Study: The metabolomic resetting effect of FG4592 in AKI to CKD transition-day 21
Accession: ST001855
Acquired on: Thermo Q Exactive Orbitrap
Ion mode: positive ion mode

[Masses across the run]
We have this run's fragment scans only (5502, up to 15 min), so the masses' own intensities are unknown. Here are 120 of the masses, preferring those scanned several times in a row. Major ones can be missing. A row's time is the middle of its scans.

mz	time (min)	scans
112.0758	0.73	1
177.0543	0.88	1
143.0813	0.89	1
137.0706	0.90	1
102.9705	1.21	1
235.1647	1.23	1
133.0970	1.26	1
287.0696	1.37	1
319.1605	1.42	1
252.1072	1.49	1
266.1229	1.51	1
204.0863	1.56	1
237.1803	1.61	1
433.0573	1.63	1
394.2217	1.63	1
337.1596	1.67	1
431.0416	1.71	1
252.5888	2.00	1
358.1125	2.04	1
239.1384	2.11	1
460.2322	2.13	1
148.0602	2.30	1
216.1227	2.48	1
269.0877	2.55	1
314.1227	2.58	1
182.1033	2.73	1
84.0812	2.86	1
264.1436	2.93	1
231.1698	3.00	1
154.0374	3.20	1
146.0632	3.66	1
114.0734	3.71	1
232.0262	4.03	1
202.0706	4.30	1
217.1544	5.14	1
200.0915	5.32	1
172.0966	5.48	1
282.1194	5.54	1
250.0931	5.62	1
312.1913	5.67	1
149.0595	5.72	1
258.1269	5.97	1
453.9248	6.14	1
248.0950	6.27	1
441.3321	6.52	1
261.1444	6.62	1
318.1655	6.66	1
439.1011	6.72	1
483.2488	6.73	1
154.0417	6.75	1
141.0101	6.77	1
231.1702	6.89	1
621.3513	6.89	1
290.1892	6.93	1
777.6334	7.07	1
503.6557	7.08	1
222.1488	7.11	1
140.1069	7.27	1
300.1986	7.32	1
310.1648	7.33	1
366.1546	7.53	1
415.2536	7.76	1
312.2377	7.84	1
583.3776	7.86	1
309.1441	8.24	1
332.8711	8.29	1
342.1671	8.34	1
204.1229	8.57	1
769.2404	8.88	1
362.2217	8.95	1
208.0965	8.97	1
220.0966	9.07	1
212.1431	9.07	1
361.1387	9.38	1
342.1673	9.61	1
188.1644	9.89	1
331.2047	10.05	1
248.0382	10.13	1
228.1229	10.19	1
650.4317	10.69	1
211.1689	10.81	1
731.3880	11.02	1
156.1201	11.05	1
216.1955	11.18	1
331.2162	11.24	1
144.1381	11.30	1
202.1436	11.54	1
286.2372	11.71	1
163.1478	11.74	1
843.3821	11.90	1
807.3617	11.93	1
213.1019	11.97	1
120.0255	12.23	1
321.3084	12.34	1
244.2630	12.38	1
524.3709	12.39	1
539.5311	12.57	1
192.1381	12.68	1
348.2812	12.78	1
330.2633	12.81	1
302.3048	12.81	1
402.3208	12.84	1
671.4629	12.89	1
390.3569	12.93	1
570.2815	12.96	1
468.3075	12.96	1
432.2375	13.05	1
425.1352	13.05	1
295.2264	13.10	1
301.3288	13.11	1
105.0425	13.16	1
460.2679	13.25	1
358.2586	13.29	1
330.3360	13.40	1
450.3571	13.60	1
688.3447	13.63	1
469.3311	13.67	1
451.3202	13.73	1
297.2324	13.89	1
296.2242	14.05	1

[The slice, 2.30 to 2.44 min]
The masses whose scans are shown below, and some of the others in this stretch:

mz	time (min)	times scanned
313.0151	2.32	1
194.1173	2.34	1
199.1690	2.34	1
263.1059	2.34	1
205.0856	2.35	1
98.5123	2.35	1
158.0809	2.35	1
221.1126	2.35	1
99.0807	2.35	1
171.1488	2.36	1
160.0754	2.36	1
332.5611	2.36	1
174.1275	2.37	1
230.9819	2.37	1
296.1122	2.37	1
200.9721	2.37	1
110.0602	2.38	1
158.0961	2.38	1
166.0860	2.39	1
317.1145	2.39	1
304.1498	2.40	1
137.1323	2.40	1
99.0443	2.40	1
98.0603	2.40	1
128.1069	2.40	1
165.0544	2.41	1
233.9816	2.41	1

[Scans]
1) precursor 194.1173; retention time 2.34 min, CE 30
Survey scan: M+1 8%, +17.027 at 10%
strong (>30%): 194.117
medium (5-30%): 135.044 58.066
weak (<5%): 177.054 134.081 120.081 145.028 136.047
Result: [M]+ of C11H16NO2; a weak lead is (4-carboxyphenyl)methyl-trimethylazanium, C[N+](C)(C)Cc1ccc(C(=O)O)cc1 or something close to it. Confidence 0.52.
Chance of each structure for C11H16NO2 [M]+: (4-carboxyphenyl)methyl-trimethylazanium, C[N+](C)(C)Cc1ccc(C(=O)O)cc1 0.34 | (3-carboxyphenyl)methyl-trimethylazanium, C[N+](C)(C)Cc1cccc(C(=O)O)c1 0.06 | none of these 0.60
Peak formulas, by exact mass: 58.066 C3H8N+ | 120.081 C8H10N+ (loss of C3H6O2) | 135.044 C8H7O2+ (loss of C3H9N) | 194.117 C11H16NO2+ (precursor)

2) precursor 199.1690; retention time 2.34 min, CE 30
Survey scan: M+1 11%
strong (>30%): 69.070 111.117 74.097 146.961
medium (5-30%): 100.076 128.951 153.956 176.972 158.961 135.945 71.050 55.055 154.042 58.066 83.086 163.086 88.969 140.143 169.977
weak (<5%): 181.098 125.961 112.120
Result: Ion formula C12H23O2+; adduct and structure open. This scan alone may not settle the call. Confidence 0.96.
Peak formulas, by exact mass: 55.055 C4H7+ | 69.070 C5H9+ | 71.050 C4H7O+ | 83.086 C6H11+ | 111.117 C8H15+ (loss of C4H8O2)

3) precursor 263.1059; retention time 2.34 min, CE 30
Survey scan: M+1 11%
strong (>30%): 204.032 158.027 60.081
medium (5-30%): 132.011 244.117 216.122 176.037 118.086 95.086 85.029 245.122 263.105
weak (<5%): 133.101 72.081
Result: C10H19N2O4S+ fits the precursor's mass; [M+H]+ of C10H18N2O4S. Structure not assigned.
Peak formulas, by exact mass: 60.081 C3H10N+ | 72.081 C4H10N+ | 85.029 C4H5O2+ | 95.086 C7H11+ | 118.086 C5H12NO2+ | 132.011 C4H6NO2S+ | 133.101 C10H13+ | 158.027 C6H8NO2S+ | 176.037 C6H10NO3S+ (loss of C4H9NO) | 204.032 C7H10NO4S+ (loss of C3H9N) | 216.122 C10H18NO4+ (loss of HNS) | 263.105 C10H19N2O4S+ (precursor)

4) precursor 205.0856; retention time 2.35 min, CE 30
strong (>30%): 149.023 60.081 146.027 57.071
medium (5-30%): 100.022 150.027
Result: Ion formula C12H13O3+; adduct and structure open. This scan alone may not settle the call. Confidence 0.97. The spectrum may be mixed.
Chance of each structure for C12H14O4 [M+H-H2O]+: Monobutyl phthalate, CCCCOC(=O)c1ccccc1C(=O)O 0.15 | none of these 0.85
Peak formulas, by exact mass: 57.071 C4H9+ | 149.023 C8H5O3+ (loss of C4H8)

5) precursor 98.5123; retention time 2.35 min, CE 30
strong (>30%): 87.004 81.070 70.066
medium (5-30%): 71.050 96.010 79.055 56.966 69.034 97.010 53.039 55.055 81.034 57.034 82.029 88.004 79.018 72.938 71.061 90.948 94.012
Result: Formula: undetermined. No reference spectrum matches. The spectrum may be mixed.

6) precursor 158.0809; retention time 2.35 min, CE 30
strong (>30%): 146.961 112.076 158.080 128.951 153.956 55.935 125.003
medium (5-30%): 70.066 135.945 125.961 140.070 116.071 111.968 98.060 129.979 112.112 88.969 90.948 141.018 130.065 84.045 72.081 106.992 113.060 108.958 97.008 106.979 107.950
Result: Ion formula C7H12NO3+; adduct and structure open. Some main peaks are unassigned, so the spectrum may be mixed. The spectrum may be mixed.

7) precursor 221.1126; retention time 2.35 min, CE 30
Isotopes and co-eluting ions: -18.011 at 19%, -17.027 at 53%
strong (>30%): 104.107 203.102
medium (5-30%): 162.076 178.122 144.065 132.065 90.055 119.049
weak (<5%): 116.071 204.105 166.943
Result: C8H17N2O5+; most likely C8H16N2O5 as [M+H]+. No structure assigned. Confidence 0.85.
Chance of each structure for C8H16N2O5 [M+H]+: 5-amino-2-(2,3-dihydroxypropylamino)-5-oxopentanoic acid, NC(=O)CCC(NCC(O)CO)C(=O)O 0.08 | CC(NC(CCC(N)=O)C(=O)O)C(O)O 0.06 | none of these 0.86
Peak formulas, by exact mass: 90.055 C3H8NO2+ | 104.107 C5H14NO+ | 116.071 C5H10NO2+ | 132.065 C5H10NO3+ (loss of C3H7NO2) | 144.065 C6H10NO3+ (loss of C2H7NO2) | 162.076 C6H12NO4+ (loss of C2H5NO) | 203.102 C8H15N2O4+ (loss of H2O)

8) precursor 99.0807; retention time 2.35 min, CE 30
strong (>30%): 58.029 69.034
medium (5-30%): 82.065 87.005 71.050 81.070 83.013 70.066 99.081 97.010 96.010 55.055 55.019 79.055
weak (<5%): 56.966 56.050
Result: By mass alone: 81.070 C6H9+, 71.050 C4H7O+, 70.066 C4H8N+, 69.034 C4H5O+, 55.055 C4H7+. Formula: undetermined. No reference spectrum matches. The spectrum may be mixed.

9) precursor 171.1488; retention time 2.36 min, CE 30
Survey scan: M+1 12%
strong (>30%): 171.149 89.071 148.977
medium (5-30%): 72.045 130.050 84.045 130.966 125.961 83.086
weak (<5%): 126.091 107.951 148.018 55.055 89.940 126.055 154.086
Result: Tentative composition C9H19N2O+. Confidence 0.66.
Chance of each structure for C9H18N2O [M+H]+: 3-Cyclohexyl-1,1-dimethylurea, CN(C)C(=O)NC1CCCCC1 0.40 | none of these 0.60
Peak formulas, by exact mass: 55.055 C4H7+ | 72.045 C3H6NO+ (loss of C6H13N) | 83.086 C6H11+ (loss of C3H8N2O) | 84.045 C4H6NO+ (loss of C5H13N) | 89.071 C3H9N2O+ (loss of C6H10) | 126.091 C7H12NO+ (loss of C2H7N) | 171.149 C9H19N2O+ (precursor)

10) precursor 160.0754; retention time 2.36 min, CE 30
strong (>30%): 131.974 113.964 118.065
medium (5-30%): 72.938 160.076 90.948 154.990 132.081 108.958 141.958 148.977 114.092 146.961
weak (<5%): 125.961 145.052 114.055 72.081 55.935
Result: Tentative composition C10H10NO+. This scan alone may not settle the call. Some main peaks are unassigned, so the spectrum may be mixed. The spectrum may be mixed.

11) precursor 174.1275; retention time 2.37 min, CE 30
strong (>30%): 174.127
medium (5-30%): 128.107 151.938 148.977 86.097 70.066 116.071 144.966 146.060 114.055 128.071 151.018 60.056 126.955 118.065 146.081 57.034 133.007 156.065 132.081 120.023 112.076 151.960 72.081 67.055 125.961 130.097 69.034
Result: Tentative composition C12H16N+. The spectrum may be mixed.

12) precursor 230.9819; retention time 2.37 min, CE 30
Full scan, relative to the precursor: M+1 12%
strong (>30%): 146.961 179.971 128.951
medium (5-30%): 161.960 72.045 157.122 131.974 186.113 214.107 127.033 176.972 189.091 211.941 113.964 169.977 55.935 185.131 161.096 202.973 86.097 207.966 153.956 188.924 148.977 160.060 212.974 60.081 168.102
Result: Reads as inorganic or metal-containing ion. Confidence 0.80.

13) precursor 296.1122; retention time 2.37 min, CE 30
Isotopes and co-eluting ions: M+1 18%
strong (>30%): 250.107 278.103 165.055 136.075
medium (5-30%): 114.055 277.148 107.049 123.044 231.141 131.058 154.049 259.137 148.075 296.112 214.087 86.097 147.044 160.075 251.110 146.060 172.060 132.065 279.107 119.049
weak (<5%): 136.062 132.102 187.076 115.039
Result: Ion formula C14H18NO6+; adduct and structure open. Confidence 0.99. Likely class: Carboxylic acids and derivatives.
Peak formulas, by exact mass: 86.097 C5H12N+ | 107.049 C7H7O+ | 114.055 C5H8NO2+ | 115.039 C5H7O3+ | 119.049 C8H7O+ | 123.044 C7H7O2+ | 132.065 C5H10NO3+ | 132.102 C6H14NO2+ | 136.062 C4H10NO4+ | 136.075 C8H10NO+ | 146.060 C9H8NO+ | 147.044 C9H7O2+ | 148.075 C9H10NO+ | 154.049 C7H8NO3+ | 165.055 C9H9O3+ | 172.060 C7H10NO4+ | 187.076 C12H11O2+ | 214.087 C13H12NO2+ | 250.107 C13H16NO4+ (loss of CH2O2) | 278.103 C14H16NO5+ (loss of H2O) | 296.112 C14H18NO6+ (precursor)

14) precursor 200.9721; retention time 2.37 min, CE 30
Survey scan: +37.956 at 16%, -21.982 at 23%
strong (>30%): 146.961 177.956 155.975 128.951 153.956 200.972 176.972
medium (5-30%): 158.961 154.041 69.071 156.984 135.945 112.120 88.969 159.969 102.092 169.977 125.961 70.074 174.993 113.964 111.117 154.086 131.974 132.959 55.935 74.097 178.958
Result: Reads as inorganic or metal-containing ion. Confidence 0.80.

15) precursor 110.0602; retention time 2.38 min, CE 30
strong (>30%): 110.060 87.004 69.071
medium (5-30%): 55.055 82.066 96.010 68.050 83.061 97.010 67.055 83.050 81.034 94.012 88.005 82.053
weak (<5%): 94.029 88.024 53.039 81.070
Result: Ion formula C6H8NO+; adduct and structure open. May be an in-source fragment. Some main peaks are unassigned, so the spectrum may be mixed. The spectrum may be mixed.

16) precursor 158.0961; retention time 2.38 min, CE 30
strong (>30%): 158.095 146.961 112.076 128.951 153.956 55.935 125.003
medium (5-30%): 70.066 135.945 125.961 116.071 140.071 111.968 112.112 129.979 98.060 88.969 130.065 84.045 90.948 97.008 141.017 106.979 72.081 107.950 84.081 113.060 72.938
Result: By mass alone: 130.065 C9H8N+, 84.081 C5H10N+, 70.066 C4H8N+. Often a marker: 70.066 (proline immonium); isomers are possible. Formula: undetermined. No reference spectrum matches. The spectrum may be mixed.

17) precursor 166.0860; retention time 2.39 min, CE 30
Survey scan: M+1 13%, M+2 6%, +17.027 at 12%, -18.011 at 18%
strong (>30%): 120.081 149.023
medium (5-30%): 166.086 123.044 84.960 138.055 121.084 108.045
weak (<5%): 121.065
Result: Likely Phenylalanine, NC(Cc1ccccc1)C(=O)O (C9H11NO2, [M+H]+). Confidence 0.84.
Chance of each structure for C9H11NO2 [M+H]+: Phenylalanine, NC(Cc1ccccc1)C(=O)O 0.84 | none of these 0.16
Peak formulas, by exact mass: 108.045 C6H6NO+ (loss of C3H6O) | 120.081 C8H10N+ phenylalanine immonium | 121.065 C8H9O+ (loss of CH3NO) | 123.044 C7H7O2+ (loss of C2H5N) | 138.055 C7H8NO2+ (loss of C2H4) | 166.086 C9H12NO2+ (precursor)

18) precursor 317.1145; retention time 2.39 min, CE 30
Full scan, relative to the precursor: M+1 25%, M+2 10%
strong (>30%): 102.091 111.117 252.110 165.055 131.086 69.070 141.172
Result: C16H22KO4+; most likely C16H22O4 as [M+K]+. No structure assigned. Confidence 0.90. Likely class: Benzene and substituted derivatives. Another ion of the same compound would help confirm this.
Peak formulas, by exact mass: 69.070 C5H9+ | 111.117 C8H15+ | 131.086 C10H11+ | 165.055 C9H9O3+

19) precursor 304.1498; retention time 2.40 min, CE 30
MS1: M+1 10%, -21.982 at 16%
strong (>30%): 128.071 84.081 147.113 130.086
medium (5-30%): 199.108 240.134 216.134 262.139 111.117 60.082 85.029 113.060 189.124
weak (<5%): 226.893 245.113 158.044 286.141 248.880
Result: C12H22N3O6+; most likely C12H21N3O6 as [M+H]+. No structure assigned. Confidence 0.99.
Peak formulas, by exact mass: 60.082 C3H10N+ | 84.081 C5H10N+ | 85.029 C4H5O2+ | 111.117 C8H15+ | 113.060 C6H9O2+ | 128.071 C6H10NO2+ | 130.086 C6H12NO2+ | 147.113 C6H15N2O2+ | 189.124 C8H17N2O3+ | 199.108 C9H15N2O3+ | 240.134 C11H18N3O3+ (loss of CH2O2 + H2O) | 245.113 C10H17N2O5+ (loss of C2H5NO) | 262.139 C10H20N3O5+ (loss of C2H2O) | 286.141 C12H20N3O5+ (loss of H2O)

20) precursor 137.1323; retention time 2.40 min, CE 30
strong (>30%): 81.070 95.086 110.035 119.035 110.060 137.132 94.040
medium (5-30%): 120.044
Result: Tentative composition C10H17+. The spectrum may be mixed.

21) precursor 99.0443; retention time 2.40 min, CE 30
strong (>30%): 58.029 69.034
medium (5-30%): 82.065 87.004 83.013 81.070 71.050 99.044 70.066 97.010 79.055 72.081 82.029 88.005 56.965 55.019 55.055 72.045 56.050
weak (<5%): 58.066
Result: Mass differences fit CH2O to 69.034. By mass alone: 83.013 C4H3O2+, 71.050 C4H7O+, 69.034 C4H5O+, 58.029 C2H4NO+, 55.055 C4H7+. Formula: undetermined. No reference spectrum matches. The spectrum may be mixed.

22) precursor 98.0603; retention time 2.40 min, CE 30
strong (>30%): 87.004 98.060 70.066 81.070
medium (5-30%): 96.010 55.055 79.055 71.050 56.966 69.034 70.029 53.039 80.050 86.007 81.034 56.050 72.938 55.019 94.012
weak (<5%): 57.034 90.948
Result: Tentative composition C5H8NO+. Another ion of the same compound would help confirm this. The spectrum may be mixed.

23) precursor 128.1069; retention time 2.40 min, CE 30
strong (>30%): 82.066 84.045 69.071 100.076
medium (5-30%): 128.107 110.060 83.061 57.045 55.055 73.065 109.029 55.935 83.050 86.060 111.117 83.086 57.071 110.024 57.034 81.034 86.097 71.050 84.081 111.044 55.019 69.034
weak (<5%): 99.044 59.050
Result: C7H14NO+; most likely C7H13NO as [M+H]+. No structure assigned. Confidence 0.80. The spectrum may be mixed.
Peak formulas, by exact mass: 55.019 C3H3O+ (loss of C4H11N) | 55.055 C4H7+ (loss of C3H7NO) | 57.034 C3H5O+ (loss of C4H9N) | 57.071 C4H9+ (loss of C3H5NO) | 69.034 C4H5O+ (loss of C3H9N) | 69.071 C5H9+ (loss of C2H5NO) | 71.050 C4H7O+ (loss of C3H7N) | 73.065 C4H9O+ (loss of C3H5N) | 82.066 C5H8N+ (loss of C2H6O) | 83.050 C5H7O+ (loss of C2H7N) | 83.086 C6H11+ (loss of CH3NO) | 84.045 C4H6NO+ (loss of C3H8) | 84.081 C5H10N+ (loss of C2H4O) | 86.060 C4H8NO+ (loss of C3H6) | 86.097 C5H12N+ (loss of C2H2O) | 100.076 C5H10NO+ (loss of C2H4) | 128.107 C7H14NO+ (precursor)

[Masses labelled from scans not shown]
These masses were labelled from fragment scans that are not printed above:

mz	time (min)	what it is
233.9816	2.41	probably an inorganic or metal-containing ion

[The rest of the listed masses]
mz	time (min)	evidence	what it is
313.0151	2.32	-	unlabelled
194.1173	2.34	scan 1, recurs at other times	tentatively (4-carboxyphenyl)methyl-trimethylazanium or an isomer, C11H16NO2 [M]+, usually a lab contaminant (perhaps background, or a peak's tail)
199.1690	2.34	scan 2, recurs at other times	probably C12H23O2+ (perhaps background, or a peak's tail)
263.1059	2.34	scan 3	probably C10H18N2O4S [M+H]+
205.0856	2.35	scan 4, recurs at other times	probably C12H13O3+ (the spectrum may be mixed) (perhaps background, or a peak's tail)
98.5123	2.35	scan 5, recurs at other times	unlabelled (perhaps background, or a peak's tail)
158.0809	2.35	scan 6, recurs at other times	probably C7H12NO3+ (the spectrum may be mixed) (perhaps background, or a peak's tail)
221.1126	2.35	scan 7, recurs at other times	probably C8H16N2O5 [M+H]+ (perhaps background, or a peak's tail)
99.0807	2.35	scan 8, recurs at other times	unlabelled (perhaps background, or a peak's tail)
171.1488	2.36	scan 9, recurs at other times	tentatively C9H19N2O+ (perhaps background, or a peak's tail)
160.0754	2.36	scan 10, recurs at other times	tentatively C10H10NO+ (the spectrum may be mixed) (perhaps background, or a peak's tail)
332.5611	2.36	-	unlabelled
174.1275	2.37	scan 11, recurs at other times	tentatively C12H16N+ (the spectrum may be mixed) (perhaps background, or a peak's tail)
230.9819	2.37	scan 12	probably an inorganic or metal-containing ion
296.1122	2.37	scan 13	C14H18NO6+
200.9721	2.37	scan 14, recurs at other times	probably an inorganic or metal-containing ion (perhaps background, or a peak's tail)
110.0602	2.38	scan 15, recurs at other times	probably C6H8NO+ (the spectrum may be mixed) (perhaps background, or a peak's tail)
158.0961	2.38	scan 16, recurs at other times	unlabelled (perhaps background, or a peak's tail)
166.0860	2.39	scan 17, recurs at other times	likely Phenylalanine, C9H11NO2 [M+H]+ (perhaps background, or a peak's tail)
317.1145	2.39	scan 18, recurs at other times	probably C16H22O4 [M+K]+ (perhaps background, or a peak's tail)
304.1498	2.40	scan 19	probably C12H21N3O6 [M+H]+
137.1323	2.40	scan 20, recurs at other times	tentatively C10H17+ (the spectrum may be mixed) (perhaps background, or a peak's tail)
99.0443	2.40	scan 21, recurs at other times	unlabelled (perhaps background, or a peak's tail)
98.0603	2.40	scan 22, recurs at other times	tentatively C5H8NO+ (the spectrum may be mixed) (perhaps background, or a peak's tail)
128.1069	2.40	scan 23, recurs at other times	probably C7H13NO [M+H]+ (the spectrum may be mixed) (perhaps background, or a peak's tail)
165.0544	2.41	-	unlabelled